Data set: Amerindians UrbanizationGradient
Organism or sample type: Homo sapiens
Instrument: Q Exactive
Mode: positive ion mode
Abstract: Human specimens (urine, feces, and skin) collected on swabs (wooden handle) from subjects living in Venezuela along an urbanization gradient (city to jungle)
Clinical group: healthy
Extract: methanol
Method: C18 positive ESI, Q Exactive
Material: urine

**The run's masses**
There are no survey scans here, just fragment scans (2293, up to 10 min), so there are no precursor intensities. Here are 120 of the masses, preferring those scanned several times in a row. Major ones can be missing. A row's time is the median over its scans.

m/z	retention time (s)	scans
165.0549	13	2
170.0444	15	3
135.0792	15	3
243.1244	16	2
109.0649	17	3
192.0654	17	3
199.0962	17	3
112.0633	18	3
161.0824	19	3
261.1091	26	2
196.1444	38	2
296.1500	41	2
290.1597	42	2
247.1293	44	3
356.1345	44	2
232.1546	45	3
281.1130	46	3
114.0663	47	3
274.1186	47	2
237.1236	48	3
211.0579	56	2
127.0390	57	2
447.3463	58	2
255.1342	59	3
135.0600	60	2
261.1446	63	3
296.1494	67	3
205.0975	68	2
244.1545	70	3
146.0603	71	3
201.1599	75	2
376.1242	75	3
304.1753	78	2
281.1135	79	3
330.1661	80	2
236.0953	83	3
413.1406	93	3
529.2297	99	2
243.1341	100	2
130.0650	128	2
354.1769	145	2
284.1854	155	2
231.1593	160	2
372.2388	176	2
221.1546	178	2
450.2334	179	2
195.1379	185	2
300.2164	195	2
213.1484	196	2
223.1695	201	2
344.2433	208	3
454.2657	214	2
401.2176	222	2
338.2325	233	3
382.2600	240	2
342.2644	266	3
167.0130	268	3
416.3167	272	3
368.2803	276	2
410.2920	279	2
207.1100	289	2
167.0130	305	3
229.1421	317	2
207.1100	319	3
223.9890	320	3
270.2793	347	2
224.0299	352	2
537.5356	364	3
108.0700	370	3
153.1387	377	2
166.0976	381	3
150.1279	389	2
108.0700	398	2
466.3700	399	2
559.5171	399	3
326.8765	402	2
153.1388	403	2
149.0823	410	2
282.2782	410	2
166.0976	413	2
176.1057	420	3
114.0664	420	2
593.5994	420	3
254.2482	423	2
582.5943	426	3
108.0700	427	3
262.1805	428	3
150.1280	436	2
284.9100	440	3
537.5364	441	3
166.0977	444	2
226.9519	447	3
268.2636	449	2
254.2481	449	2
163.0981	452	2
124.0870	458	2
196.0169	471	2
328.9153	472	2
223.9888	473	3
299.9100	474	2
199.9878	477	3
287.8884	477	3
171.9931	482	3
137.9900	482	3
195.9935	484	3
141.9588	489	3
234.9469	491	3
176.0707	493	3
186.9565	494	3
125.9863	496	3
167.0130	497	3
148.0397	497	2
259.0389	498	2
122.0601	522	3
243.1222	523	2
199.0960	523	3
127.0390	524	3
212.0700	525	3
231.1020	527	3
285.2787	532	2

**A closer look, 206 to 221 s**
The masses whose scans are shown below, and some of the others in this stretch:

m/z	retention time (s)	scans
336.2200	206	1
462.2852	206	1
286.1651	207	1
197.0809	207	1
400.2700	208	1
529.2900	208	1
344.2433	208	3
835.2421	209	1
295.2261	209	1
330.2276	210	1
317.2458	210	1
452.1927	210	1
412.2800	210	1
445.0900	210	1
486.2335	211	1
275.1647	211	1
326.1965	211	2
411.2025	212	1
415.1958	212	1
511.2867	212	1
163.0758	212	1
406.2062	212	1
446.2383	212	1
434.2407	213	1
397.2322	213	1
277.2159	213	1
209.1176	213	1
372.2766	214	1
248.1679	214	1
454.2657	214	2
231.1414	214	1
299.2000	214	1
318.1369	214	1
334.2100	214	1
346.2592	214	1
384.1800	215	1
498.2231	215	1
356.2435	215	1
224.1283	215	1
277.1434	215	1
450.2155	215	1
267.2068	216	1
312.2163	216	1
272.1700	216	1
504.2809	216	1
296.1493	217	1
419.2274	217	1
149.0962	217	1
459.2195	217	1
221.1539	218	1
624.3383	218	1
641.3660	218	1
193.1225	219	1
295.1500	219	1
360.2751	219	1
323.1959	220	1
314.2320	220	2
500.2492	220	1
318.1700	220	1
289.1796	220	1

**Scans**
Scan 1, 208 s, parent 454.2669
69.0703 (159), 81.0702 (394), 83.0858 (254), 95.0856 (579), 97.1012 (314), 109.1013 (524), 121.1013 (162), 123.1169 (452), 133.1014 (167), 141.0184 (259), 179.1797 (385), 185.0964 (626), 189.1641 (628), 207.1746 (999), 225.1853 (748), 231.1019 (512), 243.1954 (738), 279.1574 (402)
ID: Ion C20H40NO10+, likely [M+NH4]+ of C20H36O10; structure open. Confidence 0.96.
Peak assignments:
243.1954: C14H27O3+
231.1019: C14H15O3+
225.1853: C14H25O2+
207.1746: C14H23O+
189.1641: C14H21+
185.0964: C13H13O+
179.1797: C13H23+
141.0184: C6H5O4+
133.1014: C10H13+
123.1169: C9H15+
121.1013: C9H13+
109.1013: C8H13+
97.1012: C7H13+
95.0856: C7H11+
83.0858: C6H11+
81.0702: C6H9+
69.0703: C5H9+

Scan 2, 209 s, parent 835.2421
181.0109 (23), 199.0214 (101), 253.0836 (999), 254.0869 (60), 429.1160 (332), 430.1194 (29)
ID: Tentative composition C40H44NaO18+. Confidence 0.79.
Peak assignments:
429.1160: C20H22NaO9+
253.0836: C14H14NaO3+
199.0214: C6H8NaO6+

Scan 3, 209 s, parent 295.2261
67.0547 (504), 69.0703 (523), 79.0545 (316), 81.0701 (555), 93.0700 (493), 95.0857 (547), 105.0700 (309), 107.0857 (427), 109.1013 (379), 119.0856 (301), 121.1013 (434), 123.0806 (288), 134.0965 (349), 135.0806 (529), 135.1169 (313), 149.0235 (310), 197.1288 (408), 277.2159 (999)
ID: Ion formula C18H31O3+; adduct and structure open. Confidence 1.00.
Peak assignments:
277.2159: C18H29O2+
135.1169: C10H15+
135.0806: C9H11O+
123.0806: C8H11O+
121.1013: C9H13+
119.0856: C9H11+
109.1013: C8H13+
107.0857: C8H11+
105.0700: C8H9+
95.0857: C7H11+
93.0700: C7H9+
81.0701: C6H9+
79.0545: C6H7+
69.0703: C5H9+
67.0547: C5H7+

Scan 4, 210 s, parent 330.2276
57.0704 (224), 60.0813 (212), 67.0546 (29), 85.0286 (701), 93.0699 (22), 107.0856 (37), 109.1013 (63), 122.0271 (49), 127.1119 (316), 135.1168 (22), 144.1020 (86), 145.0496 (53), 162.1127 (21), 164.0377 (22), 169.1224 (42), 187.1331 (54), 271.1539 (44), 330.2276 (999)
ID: Fragments are those of a acylcarnitine. Mass fits CAR 10:1;O, C17H31NO5, as [M+H]+. The places of the oxygens and of any double bond are not determined.
Peak assignments:
330.2276: C17H32NO5+ (precursor)
271.1539: C14H23O5+
187.1331: C10H19O3+
169.1224: C10H17O2+
145.0496: C6H9O4+
144.1020: C7H14NO2+
127.1119: C8H15O+
109.1013: C8H13+
107.0856: C8H11+
85.0286: C4H5O2+
67.0546: C5H7+
60.0813: C3H10N+
57.0704: C4H9+

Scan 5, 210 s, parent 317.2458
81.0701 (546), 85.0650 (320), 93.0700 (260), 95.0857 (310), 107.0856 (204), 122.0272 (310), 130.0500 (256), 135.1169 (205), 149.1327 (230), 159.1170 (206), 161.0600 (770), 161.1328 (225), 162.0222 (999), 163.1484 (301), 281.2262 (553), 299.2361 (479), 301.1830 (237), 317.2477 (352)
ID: Ion C21H33O2+, likely [M+H]+ of C21H32O2; structure open. Confidence 0.71.
Peak assignments:
317.2477: C21H33O2+ (precursor)
299.2361: C21H31O+
281.2262: C21H29+
163.1484: C12H19+
161.1328: C12H17+
161.0600: C10H9O2+
159.1170: C12H15+
149.1327: C11H17+
135.1169: C10H15+
107.0856: C8H11+
95.0857: C7H11+
93.0700: C7H9+
85.0650: C5H9O+
81.0701: C6H9+
Candidates, with the chance of each:
5beta-pregnan-3,20-dione, CC(=O)C1CCC2C3CCC4CC(=O)CCC4(C)C3CCC12C as [M+H]+: 0.36
5alpha-pregnan-3alpha,11beta-diol-20-one, CC(=O)C1CCC2C3CCC4CC(O)CCC4(C)C3C(O)CC12C as [M+H-H2O]+: 0.05
CC(=O)C1CCC2C3CC(O)C4CC(O)CCC4(C)C3CCC12C as [M+H-H2O]+: 0.04
something else: 0.55

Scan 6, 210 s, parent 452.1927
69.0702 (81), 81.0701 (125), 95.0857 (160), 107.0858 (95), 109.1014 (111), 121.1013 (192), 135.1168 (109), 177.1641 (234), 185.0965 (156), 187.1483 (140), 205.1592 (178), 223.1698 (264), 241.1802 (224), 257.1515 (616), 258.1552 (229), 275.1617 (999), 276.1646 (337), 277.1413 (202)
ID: By mass alone: 135.1168 C10H15+, 121.1013 C9H13+, 109.1014 C8H13+, 107.0858 C8H11+, 95.0857 C7H11+, 81.0701 C6H9+, 69.0702 C5H9+. No confident formula. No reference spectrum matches.

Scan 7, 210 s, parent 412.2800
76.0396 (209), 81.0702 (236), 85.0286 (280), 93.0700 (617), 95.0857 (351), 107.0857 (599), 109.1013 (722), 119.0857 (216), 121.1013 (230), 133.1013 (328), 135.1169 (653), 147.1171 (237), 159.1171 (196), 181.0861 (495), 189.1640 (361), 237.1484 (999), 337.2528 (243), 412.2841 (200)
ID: By mass alone: 159.1171 C12H15+, 147.1171 C11H15+, 135.1169 C10H15+, 133.1013 C10H13+, 121.1013 C9H13+, 119.0857 C9H11+, 109.1013 C8H13+, 107.0857 C8H11+, 95.0857 C7H11+, 93.0700 C7H9+, 85.0286 C4H5O2+, 81.0702 C6H9+, 76.0396 C2H6NO2+. Candidate ion formulas, none certain: C21H38N3O5+ 0.32. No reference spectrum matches.

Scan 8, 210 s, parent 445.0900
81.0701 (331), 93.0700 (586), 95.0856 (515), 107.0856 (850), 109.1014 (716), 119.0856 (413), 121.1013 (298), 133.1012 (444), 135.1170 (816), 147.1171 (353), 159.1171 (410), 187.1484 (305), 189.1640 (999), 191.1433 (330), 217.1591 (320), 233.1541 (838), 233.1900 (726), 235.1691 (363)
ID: Tentative composition C20H22KO9+. Confidence 0.57.
Peak assignments:
191.1433: C13H19O+
187.1484: C14H19+
159.1171: C12H15+
147.1171: C11H15+
135.1170: C10H15+
133.1012: C10H13+
121.1013: C9H13+
119.0856: C9H11+
109.1014: C8H13+
107.0856: C8H11+
95.0856: C7H11+
93.0700: C7H9+
81.0701: C6H9+

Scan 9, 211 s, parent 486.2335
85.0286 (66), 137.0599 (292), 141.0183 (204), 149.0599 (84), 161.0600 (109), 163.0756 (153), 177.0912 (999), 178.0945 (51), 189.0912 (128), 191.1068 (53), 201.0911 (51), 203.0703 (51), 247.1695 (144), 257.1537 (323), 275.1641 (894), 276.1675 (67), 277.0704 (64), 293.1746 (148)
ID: Ion C23H36NO10+, likely [M+NH4]+ of C23H32O10; structure open. Confidence 0.98.
Peak assignments:
293.1746: C17H25O4+
275.1641: C17H23O3+
257.1537: C17H21O2+
247.1695: C16H23O2+
203.0703: C12H11O3+
201.0911: C13H13O2+
191.1068: C12H15O2+
189.0912: C12H13O2+
177.0912: C11H13O2+
163.0756: C10H11O2+
161.0600: C10H9O2+
149.0599: C9H9O2+
141.0183: C6H5O4+
137.0599: C8H9O2+
85.0286: C4H5O2+

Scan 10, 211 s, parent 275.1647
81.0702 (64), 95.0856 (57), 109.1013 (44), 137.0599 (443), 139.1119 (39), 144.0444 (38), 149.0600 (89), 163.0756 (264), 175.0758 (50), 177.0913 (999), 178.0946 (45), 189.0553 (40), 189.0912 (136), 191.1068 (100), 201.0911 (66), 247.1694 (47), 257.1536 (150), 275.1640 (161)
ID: Ion formula C17H23O3+; adduct and structure open. Confidence 1.00.
Peak assignments:
275.1640: C17H23O3+ (precursor)
257.1536: C17H21O2+
247.1694: C16H23O2+
201.0911: C13H13O2+
191.1068: C12H15O2+
189.0912: C12H13O2+
177.0913: C11H13O2+
175.0758: C11H11O2+
163.0756: C10H11O2+
149.0600: C9H9O2+
137.0599: C8H9O2+
109.1013: C8H13+
95.0856: C7H11+
81.0702: C6H9+

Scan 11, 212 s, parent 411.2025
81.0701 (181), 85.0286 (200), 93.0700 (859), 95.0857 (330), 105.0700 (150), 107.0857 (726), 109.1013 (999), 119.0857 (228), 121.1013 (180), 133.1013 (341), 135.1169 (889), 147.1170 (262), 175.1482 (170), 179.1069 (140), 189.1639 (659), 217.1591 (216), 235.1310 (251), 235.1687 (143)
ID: Tentative composition C21H31O8+. Confidence 0.81.
Peak assignments:
235.1687: C15H23O2+
217.1591: C15H21O+
189.1639: C14H21+
179.1069: C11H15O2+
175.1482: C13H19+
147.1170: C11H15+
135.1169: C10H15+
133.1013: C10H13+
121.1013: C9H13+
119.0857: C9H11+
109.1013: C8H13+
107.0857: C8H11+
105.0700: C8H9+
95.0857: C7H11+
93.0700: C7H9+
85.0286: C4H5O2+
81.0701: C6H9+

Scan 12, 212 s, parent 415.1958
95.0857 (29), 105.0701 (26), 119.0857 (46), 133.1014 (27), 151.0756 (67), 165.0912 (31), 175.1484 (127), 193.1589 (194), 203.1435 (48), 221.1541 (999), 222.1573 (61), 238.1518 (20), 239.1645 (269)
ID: Ion C20H31O9+, likely [M+H]+ of C20H30O9; structure open. Confidence 0.94.
Peak assignments:
239.1645: C14H23O3+
221.1541: C14H21O2+
203.1435: C14H19O+
193.1589: C13H21O+
175.1484: C13H19+
151.0756: C9H11O2+
119.0857: C9H11+

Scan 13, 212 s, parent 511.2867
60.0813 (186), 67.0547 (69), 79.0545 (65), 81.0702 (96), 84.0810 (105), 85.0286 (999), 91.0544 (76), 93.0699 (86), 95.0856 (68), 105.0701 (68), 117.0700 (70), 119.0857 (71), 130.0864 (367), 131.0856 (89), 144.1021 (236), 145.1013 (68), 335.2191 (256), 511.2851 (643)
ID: By mass alone: 145.1013 C11H13+, 131.0856 C10H11+, 119.0857 C9H11+, 117.0700 C9H9+, 105.0701 C8H9+, 95.0856 C7H11+, 93.0699 C7H9+, 91.0544 C7H7+, 85.0286 C4H5O2+, 84.0810 C5H10N+, 81.0702 C6H9+, 79.0545 C6H7+, 67.0547 C5H7+, 60.0813 C3H10N+. Often a marker: 85.0286 (the acylcarnitine marker); isomers are possible. Candidate ion formulas, none certain: C22H43N2O11+ 0.45. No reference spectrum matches.

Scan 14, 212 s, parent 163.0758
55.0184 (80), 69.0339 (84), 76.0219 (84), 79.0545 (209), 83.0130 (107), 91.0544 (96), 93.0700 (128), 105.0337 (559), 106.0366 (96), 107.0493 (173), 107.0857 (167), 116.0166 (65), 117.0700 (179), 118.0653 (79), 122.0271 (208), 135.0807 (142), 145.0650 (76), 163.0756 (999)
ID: Ion formula C10H11O2+; adduct and structure open. Confidence 0.98.
Peak assignments:
163.0756: C10H11O2+ (precursor)
145.0650: C10H9O+
135.0807: C9H11O+
117.0700: C9H9+
107.0857: C8H11+
107.0493: C7H7O+
105.0337: C7H5O+
93.0700: C7H9+
91.0544: C7H7+
83.0130: C4H3O2+
79.0545: C6H7+
69.0339: C4H5O+
55.0184: C3H3O+

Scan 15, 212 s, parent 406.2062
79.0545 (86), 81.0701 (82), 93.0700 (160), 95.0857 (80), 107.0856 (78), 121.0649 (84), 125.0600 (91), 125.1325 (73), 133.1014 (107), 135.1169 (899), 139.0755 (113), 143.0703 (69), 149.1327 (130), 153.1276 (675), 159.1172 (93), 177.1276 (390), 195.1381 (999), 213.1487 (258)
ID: Ion formula C18H32NO9+; adduct and structure open. Confidence 1.00.
Peak assignments:
213.1487: C12H21O3+
195.1381: C12H19O2+
177.1276: C12H17O+
159.1172: C12H15+
153.1276: C10H17O+
149.1327: C11H17+
143.0703: C7H11O3+
139.0755: C8H11O2+
135.1169: C10H15+
133.1014: C10H13+
125.1325: C9H17+
125.0600: C7H9O2+
121.0649: C8H9O+
107.0856: C8H11+
95.0857: C7H11+
93.0700: C7H9+
81.0701: C6H9+
79.0545: C6H7+

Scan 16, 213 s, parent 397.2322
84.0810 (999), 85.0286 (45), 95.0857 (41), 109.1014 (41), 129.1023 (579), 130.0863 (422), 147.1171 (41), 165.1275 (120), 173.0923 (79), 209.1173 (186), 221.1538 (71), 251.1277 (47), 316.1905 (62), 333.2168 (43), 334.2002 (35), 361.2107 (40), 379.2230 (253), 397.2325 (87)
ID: Ion C20H33N2O6+, likely [M+H]+ of C20H32N2O6; structure open. Confidence 0.70.
Peak assignments:
397.2325: C20H33N2O6+ (precursor)
379.2230: C20H31N2O5+
333.2168: C19H29N2O3+
316.1905: C19H26NO3+
251.1277: C14H19O4+
221.1538: C14H21O2+
209.1173: C12H17O3+
173.0923: C7H13N2O3+
165.1275: C11H17O+
147.1171: C11H15+
130.0863: C6H12NO2+
129.1023: C6H13N2O+
109.1014: C8H13+
95.0857: C7H11+
85.0286: C4H5O2+
84.0810: C5H10N+

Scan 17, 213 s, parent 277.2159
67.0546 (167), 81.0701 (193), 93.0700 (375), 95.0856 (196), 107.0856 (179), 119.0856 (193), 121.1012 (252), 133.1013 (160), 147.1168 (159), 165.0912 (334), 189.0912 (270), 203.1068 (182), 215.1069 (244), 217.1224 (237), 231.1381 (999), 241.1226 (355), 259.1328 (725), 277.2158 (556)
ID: Ion formula C18H29O2+; adduct and structure open. Confidence 0.97.
Peak assignments:
277.2158: C18H29O2+ (precursor)
165.0912: C10H13O2+
147.1168: C11H15+
133.1013: C10H13+
121.1012: C9H13+
119.0856: C9H11+
107.0856: C8H11+
95.0856: C7H11+
93.0700: C7H9+
81.0701: C6H9+
67.0546: C5H7+

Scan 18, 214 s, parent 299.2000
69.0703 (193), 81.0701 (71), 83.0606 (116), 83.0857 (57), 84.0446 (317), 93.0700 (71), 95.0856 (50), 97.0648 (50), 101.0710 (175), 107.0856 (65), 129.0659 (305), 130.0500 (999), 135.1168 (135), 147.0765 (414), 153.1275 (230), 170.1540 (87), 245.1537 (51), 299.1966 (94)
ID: Ion formula C18H28NaO2+; adduct and structure open. Another ion of the same compound would help confirm this. Some main peaks are unassigned, so the spectrum may be mixed.

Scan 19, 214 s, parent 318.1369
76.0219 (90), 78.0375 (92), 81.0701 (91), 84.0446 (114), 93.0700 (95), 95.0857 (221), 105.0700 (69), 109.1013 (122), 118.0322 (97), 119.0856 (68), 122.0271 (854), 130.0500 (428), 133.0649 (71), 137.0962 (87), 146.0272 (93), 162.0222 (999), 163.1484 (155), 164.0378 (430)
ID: Tentative composition C14H24NO5S+. Confidence 0.53.
Peak assignments:
164.0378: C5H10NO3S+
163.1484: C12H19+
162.0222: C5H8NO3S+
146.0272: C5H8NO2S+
137.0962: C9H13O+
133.0649: C9H9O+
130.0500: C5H8NO3+
122.0271: C3H8NO2S+
119.0856: C9H11+
118.0322: C4H8NOS+
109.1013: C8H13+
105.0700: C8H9+
95.0857: C7H11+
93.0700: C7H9+
84.0446: C4H6NO+
81.0701: C6H9+
78.0375: C2H8NS+
76.0219: C2H6NS+

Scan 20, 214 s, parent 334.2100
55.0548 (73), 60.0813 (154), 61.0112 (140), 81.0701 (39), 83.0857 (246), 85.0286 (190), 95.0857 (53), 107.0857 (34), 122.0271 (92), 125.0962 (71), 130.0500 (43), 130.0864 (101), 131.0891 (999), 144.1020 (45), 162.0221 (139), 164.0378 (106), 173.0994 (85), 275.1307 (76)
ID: By mass alone: 95.0857 C7H11+, 85.0286 C4H5O2+, 83.0857 C6H11+, 60.0813 C3H10N+, 55.0548 C4H7+. Often a marker: 85.0286 (the acylcarnitine marker); isomers are possible. No confident formula. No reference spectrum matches.

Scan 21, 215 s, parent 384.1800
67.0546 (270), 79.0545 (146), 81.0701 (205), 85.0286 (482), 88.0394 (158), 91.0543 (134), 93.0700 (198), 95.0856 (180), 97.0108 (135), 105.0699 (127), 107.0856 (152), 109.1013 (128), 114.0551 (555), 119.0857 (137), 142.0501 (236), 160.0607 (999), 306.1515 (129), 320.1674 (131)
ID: Candidate ion formulas, none certain: C22H26NO5+ 0.64. If C22H26NO5+: assigned ions: 160.0607 C6H10NO4+, 142.0501 C6H8NO3+, 119.0857 C9H11+, 114.0551 C5H8NO2+, 109.1013 C8H13+, 107.0856 C8H11+, 105.0699 C8H9+, 95.0856 C7H11+, 93.0700 C7H9+, 91.0543 C7H7+, 88.0394 C3H6NO2+, 85.0286 C4H5O2+, 81.0701 C6H9+, 79.0545 C6H7+, 67.0546 C5H7+. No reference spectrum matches.

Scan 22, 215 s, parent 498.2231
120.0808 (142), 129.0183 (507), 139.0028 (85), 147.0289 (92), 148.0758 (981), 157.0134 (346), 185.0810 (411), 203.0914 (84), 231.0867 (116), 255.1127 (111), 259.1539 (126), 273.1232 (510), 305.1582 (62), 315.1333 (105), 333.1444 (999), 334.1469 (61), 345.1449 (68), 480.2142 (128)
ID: Tentative composition C26H32N3O7+. This scan alone may not settle the call. Confidence 0.76.
Peak assignments:
480.2142: C26H30N3O6+
345.1449: C18H21N2O5+
333.1444: C17H21N2O5+
315.1333: C17H19N2O4+
273.1232: C15H17N2O3+
259.1539: C13H23O5+
255.1127: C15H15N2O2+
231.0867: C10H15O6+
203.0914: C9H15O5+
185.0810: C9H13O4+
157.0134: C6H5O5+
148.0758: C9H10NO+
147.0289: C5H7O5+
129.0183: C5H5O4+
120.0808: C8H10N+

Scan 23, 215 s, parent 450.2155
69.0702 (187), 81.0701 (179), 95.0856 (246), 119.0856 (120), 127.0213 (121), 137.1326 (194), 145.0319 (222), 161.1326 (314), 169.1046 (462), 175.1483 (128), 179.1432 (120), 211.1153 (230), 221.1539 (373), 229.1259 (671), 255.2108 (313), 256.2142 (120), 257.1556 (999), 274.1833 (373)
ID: Precursor loses C6H8O6 to 274.1833. By mass alone: 161.1326 C12H17+, 137.1326 C10H17+, 119.0856 C9H11+, 95.0856 C7H11+, 81.0701 C6H9+, 69.0702 C5H9+. No confident formula. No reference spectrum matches.

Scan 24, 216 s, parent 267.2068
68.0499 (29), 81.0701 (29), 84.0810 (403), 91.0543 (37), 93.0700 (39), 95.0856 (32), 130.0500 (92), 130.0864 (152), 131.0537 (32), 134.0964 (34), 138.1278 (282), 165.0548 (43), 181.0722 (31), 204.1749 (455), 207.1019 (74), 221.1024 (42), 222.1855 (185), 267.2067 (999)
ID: Tentatively 2-amino-6-(2-pentylpyrrol-1-yl)hexanoic acid, CCCCCc1cccn1CCCCC(N)C(=O)O (C15H26N2O2, [M+H]+). Confidence 0.60.
Peak assignments:
267.2067: C15H27N2O2+ (precursor)
222.1855: C14H24NO+
204.1749: C14H22N+
138.1278: C9H16N+
134.0964: C9H12N+
130.0864: C6H12NO2+
95.0856: C7H11+
93.0700: C7H9+
91.0543: C7H7+
84.0810: C5H10N+
81.0701: C6H9+
68.0499: C4H6N+
Candidates for C15H26N2O2 [M+H]+, with the chance of each:
2-amino-6-(2-pentylpyrrol-1-yl)hexanoic acid, CCCCCc1cccn1CCCCC(N)C(=O)O: 0.60
CCCC=CCC=CC=NCCCCC(N)C(=O)O (in silico): 0.03
something else: 0.37

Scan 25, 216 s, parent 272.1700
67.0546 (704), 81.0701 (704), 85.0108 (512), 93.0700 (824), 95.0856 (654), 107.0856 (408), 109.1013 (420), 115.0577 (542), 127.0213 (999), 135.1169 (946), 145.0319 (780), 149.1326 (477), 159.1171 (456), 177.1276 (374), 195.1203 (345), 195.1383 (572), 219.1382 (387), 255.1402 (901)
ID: By mass alone: 81.0701 C6H9+, 67.0546 C5H7+. No confident formula. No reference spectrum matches.

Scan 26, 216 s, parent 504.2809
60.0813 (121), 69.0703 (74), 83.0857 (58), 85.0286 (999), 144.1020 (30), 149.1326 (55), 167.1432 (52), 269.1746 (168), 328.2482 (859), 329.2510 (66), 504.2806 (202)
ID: Tentative composition C24H42NO10+. This scan alone may not settle the call. Confidence 0.78.
Peak assignments:
504.2806: C24H42NO10+ (precursor)
328.2482: C18H34NO4+
269.1746: C15H25O4+
167.1432: C11H19O+
149.1326: C11H17+
85.0286: C4H5O2+
83.0857: C6H11+
69.0703: C5H9+
60.0813: C3H10N+

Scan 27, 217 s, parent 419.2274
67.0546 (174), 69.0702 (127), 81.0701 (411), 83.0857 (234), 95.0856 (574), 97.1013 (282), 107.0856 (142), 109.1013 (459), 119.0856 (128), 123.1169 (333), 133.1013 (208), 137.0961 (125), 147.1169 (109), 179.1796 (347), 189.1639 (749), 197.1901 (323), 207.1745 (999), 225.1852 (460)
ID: Elutes with scan 1, and the two masses fit one molecule, C20H36O10, as [M+NH4]+ there and [M+H-H2O]+ here. That would make the ion C20H35O9+.
Peak assignments:
225.1852: C14H25O2+
207.1745: C14H23O+
197.1901: C13H25O+
189.1639: C14H21+
179.1796: C13H23+
147.1169: C11H15+
137.0961: C9H13O+
133.1013: C10H13+
123.1169: C9H15+
119.0856: C9H11+
109.1013: C8H13+
107.0856: C8H11+
97.1013: C7H13+
95.0856: C7H11+
83.0857: C6H11+
81.0701: C6H9+
69.0702: C5H9+
67.0546: C5H7+

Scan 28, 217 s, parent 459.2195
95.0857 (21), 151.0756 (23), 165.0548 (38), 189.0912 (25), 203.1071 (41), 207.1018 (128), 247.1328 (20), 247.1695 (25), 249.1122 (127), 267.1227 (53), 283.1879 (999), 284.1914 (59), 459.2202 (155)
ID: Elutes with scan 1, and together they fit one molecule, C20H36O10, as [M+NH4]+ there and [M+Na]+ here. Without that clue: Precursor loses C6H8O6 to 283.1879. Candidate ion formulas, none certain: C17H35N2O12+ 0.41. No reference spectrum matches.

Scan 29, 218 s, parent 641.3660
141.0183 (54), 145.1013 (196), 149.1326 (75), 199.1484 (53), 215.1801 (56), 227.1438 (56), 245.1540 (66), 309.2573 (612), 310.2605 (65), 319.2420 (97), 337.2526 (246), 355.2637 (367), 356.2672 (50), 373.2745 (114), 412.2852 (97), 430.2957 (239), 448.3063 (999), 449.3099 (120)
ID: Ion C32H53N2O11+, likely [M+NH4]+ of C32H49NO11; structure open. Confidence 0.98. Likely class: Steroids and steroid derivatives.
Peak assignments:
448.3063: C26H42NO5+
430.2957: C26H40NO4+
412.2852: C26H38NO3+
373.2745: C24H37O3+
355.2637: C24H35O2+
337.2526: C24H33O+
319.2420: C24H31+
309.2573: C23H33+
245.1540: C16H21O2+
227.1438: C16H19O+
215.1801: C16H23+
199.1484: C15H19+
149.1326: C11H17+
145.1013: C11H13+
141.0183: C6H5O4+
Candidates for C32H49NO11 [M+NH4]+, with the chance of each:
CC(CCC(=O)NCC(=O)O)C1CCC2C3CCC4CC(OC(=O)C(O)C(O)C(O)C(O)C=O)CCC4(C)C3CC(=O)C12C (in silico): 0.08
CC(CCC(=O)NCC(=O)O)C1CCC2C3CCC4CC(OC5OC(C(=O)O)C(O)C(O)C5O)CCC4(C)C3CC(=O)C12C (in silico): 0.06
something else: 0.86

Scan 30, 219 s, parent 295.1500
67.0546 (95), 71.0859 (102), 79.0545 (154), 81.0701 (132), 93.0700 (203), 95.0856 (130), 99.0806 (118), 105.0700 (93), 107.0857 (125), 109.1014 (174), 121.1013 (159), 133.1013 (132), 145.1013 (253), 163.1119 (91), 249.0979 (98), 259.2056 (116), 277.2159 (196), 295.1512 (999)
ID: Tentative composition C14H24NaO5+. Another ion of the same compound would help confirm this. Confidence 0.67.
Peak assignments:
295.1512: C14H24NaO5+ (precursor)
163.1119: C11H15O+
145.1013: C11H13+
133.1013: C10H13+
121.1013: C9H13+
109.1014: C8H13+
107.0857: C8H11+
105.0700: C8H9+
99.0806: C6H11O+
95.0856: C7H11+
93.0700: C7H9+
81.0701: C6H9+
79.0545: C6H7+
71.0859: C5H11+
67.0546: C5H7+

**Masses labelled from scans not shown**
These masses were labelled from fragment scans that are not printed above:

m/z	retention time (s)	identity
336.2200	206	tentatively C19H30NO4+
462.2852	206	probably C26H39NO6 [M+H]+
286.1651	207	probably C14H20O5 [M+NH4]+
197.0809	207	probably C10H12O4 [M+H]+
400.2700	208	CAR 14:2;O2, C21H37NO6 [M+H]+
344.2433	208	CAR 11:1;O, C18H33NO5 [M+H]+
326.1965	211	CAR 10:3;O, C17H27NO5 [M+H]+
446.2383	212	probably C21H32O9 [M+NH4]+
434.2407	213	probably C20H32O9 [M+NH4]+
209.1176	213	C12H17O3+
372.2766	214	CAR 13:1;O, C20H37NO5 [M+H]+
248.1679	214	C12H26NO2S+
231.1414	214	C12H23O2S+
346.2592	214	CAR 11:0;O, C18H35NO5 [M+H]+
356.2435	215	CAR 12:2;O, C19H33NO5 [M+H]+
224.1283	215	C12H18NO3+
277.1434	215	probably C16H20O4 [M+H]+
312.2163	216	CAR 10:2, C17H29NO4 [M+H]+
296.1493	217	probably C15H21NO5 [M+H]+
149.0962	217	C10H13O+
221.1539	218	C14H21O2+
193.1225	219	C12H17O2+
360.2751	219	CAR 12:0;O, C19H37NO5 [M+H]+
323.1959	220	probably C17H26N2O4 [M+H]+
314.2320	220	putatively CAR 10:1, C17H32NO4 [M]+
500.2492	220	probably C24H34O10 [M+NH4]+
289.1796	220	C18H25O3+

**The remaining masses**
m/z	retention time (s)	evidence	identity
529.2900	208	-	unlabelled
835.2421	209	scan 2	tentatively C40H44NaO18+
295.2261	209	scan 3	C18H31O3+
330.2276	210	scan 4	CAR 10:1;O, C17H31NO5 [M+H]+
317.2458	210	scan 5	probably C21H32O2 [M+H]+
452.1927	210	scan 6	unlabelled
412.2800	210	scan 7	unlabelled
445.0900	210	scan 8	tentatively C20H22KO9+
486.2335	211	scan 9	probably C23H32O10 [M+NH4]+
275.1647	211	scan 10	C17H23O3+
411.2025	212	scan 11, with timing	probably [M+H-H2O]+ of the molecule that gives 446.2383 (C21H32O9)
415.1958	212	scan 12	probably C20H30O9 [M+H]+
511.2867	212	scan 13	unlabelled
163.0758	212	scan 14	C10H11O2+
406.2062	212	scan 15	C18H32NO9+
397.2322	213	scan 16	probably C20H32N2O6 [M+H]+
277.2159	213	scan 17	C18H29O2+
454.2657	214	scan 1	probably C20H36O10 [M+NH4]+
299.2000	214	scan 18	probably C18H28NaO2+ (the spectrum may be mixed)
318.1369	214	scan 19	tentatively C14H24NO5S+
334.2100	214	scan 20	unlabelled
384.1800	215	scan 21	unlabelled
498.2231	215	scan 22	tentatively C26H32N3O7+
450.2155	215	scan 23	unlabelled
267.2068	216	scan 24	tentatively 2-amino-6-(2-pentylpyrrol-1-yl)hexanoic acid, C15H26N2O2 [M+H]+
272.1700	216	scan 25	unlabelled
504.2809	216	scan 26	tentatively C24H42NO10+
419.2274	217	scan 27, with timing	probably [M+H-H2O]+ of the molecule that gives 454.2657 (C20H36O10)
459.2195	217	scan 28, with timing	probably [M+Na]+ of the molecule that gives 454.2657 (C20H36O10)
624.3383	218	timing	probably [M+H]+ of the molecule that gives 641.3660 (C32H49NO11)
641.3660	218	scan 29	probably C32H49NO11 [M+NH4]+
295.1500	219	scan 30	tentatively C14H24NaO5+
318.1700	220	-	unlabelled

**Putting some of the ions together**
- At 212 s, 2 masses probably come from one molecule, C21H32O9: 446.2383 [M+NH4]+ and 411.2025 [M+H-H2O]+.
- At 214 s, 3 masses probably come from one molecule, C20H36O10: 454.2657 [M+NH4]+, 459.2195 [M+Na]+ and 419.2274 [M+H-H2O]+.
- At 218 s, 2 masses probably come from one molecule, C32H49NO11: 641.3660 [M+NH4]+ and 624.3383 [M+H]+.